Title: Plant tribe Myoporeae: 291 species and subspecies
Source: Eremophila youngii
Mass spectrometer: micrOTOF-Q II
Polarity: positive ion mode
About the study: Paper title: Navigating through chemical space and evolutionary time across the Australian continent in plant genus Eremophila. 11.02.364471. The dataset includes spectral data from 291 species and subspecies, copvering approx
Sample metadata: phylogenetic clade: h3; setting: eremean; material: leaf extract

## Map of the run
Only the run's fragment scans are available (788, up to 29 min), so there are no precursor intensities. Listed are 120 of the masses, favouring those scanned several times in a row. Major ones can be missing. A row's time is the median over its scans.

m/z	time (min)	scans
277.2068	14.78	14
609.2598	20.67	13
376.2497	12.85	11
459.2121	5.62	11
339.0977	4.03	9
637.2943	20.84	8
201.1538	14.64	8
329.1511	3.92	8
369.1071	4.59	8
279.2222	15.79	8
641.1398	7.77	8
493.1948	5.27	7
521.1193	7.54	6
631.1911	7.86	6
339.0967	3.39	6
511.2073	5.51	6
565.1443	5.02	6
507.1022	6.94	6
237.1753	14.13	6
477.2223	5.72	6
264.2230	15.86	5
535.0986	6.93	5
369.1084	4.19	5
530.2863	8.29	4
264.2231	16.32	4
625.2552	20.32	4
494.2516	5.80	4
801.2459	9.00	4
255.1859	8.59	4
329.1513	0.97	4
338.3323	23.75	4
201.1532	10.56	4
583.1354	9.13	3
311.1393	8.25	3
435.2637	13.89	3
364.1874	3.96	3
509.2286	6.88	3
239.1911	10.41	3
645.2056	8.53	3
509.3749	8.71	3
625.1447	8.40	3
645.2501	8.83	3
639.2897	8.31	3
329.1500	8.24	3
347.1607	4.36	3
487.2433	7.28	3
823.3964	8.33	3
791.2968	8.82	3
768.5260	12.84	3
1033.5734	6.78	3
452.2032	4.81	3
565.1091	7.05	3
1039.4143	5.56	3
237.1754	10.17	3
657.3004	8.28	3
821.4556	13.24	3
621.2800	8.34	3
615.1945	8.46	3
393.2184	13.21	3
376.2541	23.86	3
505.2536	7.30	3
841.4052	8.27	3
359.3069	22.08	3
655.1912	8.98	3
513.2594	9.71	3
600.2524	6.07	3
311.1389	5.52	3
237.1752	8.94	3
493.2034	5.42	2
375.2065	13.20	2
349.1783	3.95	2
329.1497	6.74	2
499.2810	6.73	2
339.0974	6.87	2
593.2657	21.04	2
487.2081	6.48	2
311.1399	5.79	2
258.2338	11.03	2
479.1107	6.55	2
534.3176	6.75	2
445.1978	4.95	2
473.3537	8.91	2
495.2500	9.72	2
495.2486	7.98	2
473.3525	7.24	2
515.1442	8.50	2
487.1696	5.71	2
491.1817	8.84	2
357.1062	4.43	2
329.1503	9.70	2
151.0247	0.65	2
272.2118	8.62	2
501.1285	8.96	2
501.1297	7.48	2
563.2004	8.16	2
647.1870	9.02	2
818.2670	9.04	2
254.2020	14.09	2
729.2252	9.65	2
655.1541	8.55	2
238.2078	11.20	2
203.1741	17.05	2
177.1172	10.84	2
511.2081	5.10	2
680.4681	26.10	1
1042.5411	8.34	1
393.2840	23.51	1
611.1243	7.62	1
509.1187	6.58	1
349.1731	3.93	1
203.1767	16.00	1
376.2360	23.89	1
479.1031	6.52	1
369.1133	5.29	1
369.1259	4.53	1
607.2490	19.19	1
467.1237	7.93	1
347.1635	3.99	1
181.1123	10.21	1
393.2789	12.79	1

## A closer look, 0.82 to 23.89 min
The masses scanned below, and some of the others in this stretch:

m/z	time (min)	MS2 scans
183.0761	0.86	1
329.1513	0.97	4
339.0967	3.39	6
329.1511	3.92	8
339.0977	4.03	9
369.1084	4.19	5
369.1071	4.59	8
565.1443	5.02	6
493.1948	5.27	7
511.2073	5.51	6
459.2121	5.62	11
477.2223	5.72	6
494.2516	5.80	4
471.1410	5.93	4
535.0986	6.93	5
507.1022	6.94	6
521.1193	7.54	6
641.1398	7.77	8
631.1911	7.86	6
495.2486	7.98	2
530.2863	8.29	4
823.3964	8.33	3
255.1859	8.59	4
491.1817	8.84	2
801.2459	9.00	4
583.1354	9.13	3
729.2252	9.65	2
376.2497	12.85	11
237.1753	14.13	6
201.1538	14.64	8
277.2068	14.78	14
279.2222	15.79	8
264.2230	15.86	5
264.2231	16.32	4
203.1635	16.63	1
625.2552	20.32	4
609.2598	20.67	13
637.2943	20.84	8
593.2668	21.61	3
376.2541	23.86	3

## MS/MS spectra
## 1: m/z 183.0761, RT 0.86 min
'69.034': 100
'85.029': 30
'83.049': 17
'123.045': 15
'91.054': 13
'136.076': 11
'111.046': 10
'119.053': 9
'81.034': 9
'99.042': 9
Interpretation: Ion formula probably C8H11N2O3+. The call may need more than this one scan.
Peak formulas, by exact mass:
  m/z 123.045 C7H7O2+
  m/z 111.046 C6H7O2+
  m/z 91.054 C7H7+
  m/z 85.029 C4H5O2+
  m/z 83.049 C5H7O+
  m/z 81.034 C5H5O+
  m/z 69.034 C4H5O+

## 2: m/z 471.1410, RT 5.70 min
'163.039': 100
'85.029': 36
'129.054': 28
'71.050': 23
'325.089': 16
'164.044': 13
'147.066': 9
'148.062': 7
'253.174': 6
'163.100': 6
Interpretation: Likely metal adduct ion.

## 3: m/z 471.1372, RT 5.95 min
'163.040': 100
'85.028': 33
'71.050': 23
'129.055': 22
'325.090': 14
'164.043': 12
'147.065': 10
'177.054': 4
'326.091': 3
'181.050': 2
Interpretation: Likely metal adduct ion.

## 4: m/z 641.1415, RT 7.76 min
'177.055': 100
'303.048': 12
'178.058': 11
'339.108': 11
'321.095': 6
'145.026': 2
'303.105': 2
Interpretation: The ion is C31H29O15+. Likely class: Flavonoids.
Peak formulas, by exact mass:
  m/z 339.108 C16H19O8+
  m/z 321.095 C16H17O7+
  m/z 303.048 C15H11O7+
  m/z 177.055 C10H9O3+

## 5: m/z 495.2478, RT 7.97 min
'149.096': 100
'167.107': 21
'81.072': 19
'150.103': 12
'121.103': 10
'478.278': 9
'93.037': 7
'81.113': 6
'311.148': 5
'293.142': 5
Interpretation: The ion is C22H39O12+.
Peak formulas, by exact mass:
  m/z 167.107 C10H15O2+
  m/z 149.096 C10H13O+

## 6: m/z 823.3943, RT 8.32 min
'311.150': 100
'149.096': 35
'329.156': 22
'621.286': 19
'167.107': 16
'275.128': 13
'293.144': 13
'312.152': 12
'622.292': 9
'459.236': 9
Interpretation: Ion formula probably C38H63O19+.
Peak formulas, by exact mass:
  m/z 311.150 C16H23O6+
  m/z 275.128 C16H19O4+
  m/z 167.107 C10H15O2+
  m/z 149.096 C10H13O+

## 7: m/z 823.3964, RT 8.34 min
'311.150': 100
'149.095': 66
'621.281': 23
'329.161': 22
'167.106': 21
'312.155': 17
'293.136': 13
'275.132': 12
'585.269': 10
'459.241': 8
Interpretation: Ion formula probably C38H63O19+.
Peak formulas, by exact mass:
  m/z 621.281 C28H45O15+
  m/z 585.269 C25H45O15+
  m/z 459.241 C19H39O12+
  m/z 329.161 C16H25O7+
  m/z 311.150 C16H23O6+
  m/z 167.106 C10H15O2+
  m/z 149.095 C10H13O+

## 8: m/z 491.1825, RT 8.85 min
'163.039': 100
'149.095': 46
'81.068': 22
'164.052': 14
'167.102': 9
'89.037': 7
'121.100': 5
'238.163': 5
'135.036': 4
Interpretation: Ion formula probably C27H27N2O7+.
Peak formulas, by exact mass:
  m/z 167.102 C5H15N2O4+
  m/z 163.039 C9H7O3+
  m/z 149.095 C10H13O+
  m/z 89.037 C7H5+
  m/z 81.068 C6H9+

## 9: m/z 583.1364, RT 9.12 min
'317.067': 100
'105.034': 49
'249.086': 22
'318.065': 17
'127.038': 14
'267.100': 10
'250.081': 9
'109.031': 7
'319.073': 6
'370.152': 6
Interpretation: C29H27O13+; most likely C29H26O13 as [M+H]+. No structure assigned. Likely class: Flavonoids.
Peak formulas, by exact mass:
  m/z 317.067 C16H13O7+
  m/z 267.100 C17H15O3+
  m/z 127.038 C6H7O3+
  m/z 105.034 C7H5O+
Chance of each structure for C29H26O13 [M+H]+:
  COc1cc(-c2oc3cc(O)cc(O)c3c(=O)c2OC2OC(COC(=O)c3ccccc3)C(O)C(O)C2O)ccc1O (in silico), p=0.07
  COc1cc(O)c2c(=O)c(OC3OC(COC(=O)c4ccccc4)C(O)C(O)C3O)c(-c3ccc(O)c(O)c3)oc2c1 (in silico), p=0.06
  other, p=0.87

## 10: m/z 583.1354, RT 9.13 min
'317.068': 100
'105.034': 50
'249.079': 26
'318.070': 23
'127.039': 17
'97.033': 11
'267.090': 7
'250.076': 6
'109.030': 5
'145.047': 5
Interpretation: C29H27O13+; most likely C29H26O13 as [M+H]+. No structure assigned.
Peak formulas, by exact mass:
  m/z 127.039 C6H7O3+
  m/z 109.030 C6H5O2+
  m/z 105.034 C7H5O+
Chance of each structure for C29H26O13 [M+H]+:
  COc1cc(-c2oc3cc(O)cc(O)c3c(=O)c2OC2OC(COC(=O)c3ccccc3)C(O)C(O)C2O)ccc1O (in silico), p=0.07
  COc1cc(O)c2c(=O)c(OC3OC(COC(=O)c4ccccc4)C(O)C(O)C3O)c(-c3ccc(O)c(O)c3)oc2c1 (in silico), p=0.06
  other, p=0.87

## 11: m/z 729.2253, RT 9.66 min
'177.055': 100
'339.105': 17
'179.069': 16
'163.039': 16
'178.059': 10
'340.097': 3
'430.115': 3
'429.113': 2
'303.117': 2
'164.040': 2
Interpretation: Ion formula probably C32H41O19+.
Peak formulas, by exact mass:
  m/z 179.069 C10H11O3+
  m/z 177.055 C10H9O3+
  m/z 163.039 C9H7O3+

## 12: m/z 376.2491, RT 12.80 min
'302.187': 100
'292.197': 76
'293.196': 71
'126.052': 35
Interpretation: Ion formula probably C22H34NO4+. This scan alone may not settle the call.

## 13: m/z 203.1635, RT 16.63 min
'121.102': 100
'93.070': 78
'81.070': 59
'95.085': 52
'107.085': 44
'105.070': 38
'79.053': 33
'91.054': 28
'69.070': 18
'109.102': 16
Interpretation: The ion is C11H23O3+.
Peak formulas, by exact mass:
  m/z 109.102 C8H13+
  m/z 107.085 C8H11+
  m/z 105.070 C8H9+
  m/z 95.085 C7H11+
  m/z 93.070 C7H9+
  m/z 91.054 C7H7+
  m/z 81.070 C6H9+
  m/z 79.053 C6H7+
  m/z 69.070 C5H9+

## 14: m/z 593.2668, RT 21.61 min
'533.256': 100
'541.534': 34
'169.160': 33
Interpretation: Ion formula probably C32H42NaO9+. This scan alone may not settle the call.
Peak formulas, by exact mass:
  m/z 169.160 C11H21O+

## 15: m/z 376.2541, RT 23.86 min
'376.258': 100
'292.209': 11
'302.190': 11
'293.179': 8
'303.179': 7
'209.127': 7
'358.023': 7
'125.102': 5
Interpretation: The ion is C21H34N3O3+. This scan alone may not settle the call.

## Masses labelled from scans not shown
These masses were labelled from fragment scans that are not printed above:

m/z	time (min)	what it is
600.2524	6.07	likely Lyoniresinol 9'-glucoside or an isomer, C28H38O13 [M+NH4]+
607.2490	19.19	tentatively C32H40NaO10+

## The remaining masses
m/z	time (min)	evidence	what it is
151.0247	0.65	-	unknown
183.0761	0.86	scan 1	tentatively C8H11N2O3+
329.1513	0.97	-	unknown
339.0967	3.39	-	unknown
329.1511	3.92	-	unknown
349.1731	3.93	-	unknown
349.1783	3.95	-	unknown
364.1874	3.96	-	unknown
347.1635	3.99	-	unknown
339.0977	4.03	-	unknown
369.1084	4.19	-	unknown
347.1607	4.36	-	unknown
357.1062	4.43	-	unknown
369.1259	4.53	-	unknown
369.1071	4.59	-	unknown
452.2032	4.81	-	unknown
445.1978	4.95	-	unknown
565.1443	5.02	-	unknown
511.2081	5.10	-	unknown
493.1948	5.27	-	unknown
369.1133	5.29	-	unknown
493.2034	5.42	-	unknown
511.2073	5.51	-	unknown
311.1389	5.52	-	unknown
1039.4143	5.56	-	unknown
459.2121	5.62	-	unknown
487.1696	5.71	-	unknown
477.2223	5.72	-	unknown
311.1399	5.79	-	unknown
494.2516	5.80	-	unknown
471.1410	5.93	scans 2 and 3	probably a metal adduct ion
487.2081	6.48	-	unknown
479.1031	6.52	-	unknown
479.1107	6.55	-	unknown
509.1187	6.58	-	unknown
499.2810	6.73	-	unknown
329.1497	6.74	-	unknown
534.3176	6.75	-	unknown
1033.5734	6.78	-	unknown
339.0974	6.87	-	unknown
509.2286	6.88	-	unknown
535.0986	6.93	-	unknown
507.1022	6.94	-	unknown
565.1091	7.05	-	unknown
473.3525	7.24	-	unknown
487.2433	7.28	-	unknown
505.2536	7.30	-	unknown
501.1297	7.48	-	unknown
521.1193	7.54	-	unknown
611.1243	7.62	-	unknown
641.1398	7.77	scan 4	C31H29O15+
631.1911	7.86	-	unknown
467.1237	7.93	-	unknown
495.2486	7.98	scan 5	C22H39O12+
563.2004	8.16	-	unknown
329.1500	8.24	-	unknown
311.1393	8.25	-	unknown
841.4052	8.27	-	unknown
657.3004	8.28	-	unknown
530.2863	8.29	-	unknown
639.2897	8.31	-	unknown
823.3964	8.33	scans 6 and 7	tentatively C38H63O19+
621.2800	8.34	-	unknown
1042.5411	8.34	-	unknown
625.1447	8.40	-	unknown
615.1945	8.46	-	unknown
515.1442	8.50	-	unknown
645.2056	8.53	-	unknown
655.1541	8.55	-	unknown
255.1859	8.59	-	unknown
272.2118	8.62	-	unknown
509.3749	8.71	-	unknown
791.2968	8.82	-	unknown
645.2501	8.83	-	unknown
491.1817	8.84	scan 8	tentatively C27H27N2O7+
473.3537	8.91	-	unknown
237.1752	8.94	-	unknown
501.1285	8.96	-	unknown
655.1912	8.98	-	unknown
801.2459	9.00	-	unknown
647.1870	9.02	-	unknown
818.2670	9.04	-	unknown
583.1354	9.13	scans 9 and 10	probably C29H26O13 [M+H]+
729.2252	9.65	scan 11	tentatively C32H41O19+
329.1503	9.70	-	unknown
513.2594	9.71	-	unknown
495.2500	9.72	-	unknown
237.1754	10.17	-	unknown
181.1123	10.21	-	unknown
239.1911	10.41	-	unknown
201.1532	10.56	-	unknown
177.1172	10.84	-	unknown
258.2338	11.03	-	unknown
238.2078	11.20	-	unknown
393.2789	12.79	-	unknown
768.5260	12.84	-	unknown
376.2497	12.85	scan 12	tentatively C22H34NO4+
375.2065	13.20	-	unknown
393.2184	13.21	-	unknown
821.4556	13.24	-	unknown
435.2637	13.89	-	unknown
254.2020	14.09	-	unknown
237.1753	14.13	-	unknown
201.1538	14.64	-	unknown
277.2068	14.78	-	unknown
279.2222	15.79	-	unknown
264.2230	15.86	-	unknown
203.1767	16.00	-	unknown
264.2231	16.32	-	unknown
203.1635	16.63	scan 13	C11H23O3+
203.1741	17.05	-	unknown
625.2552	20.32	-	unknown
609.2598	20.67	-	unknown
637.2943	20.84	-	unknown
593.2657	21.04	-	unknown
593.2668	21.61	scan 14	tentatively C32H42NaO9+
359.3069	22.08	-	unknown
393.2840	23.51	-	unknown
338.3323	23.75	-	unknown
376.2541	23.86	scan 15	probably C21H34N3O3+
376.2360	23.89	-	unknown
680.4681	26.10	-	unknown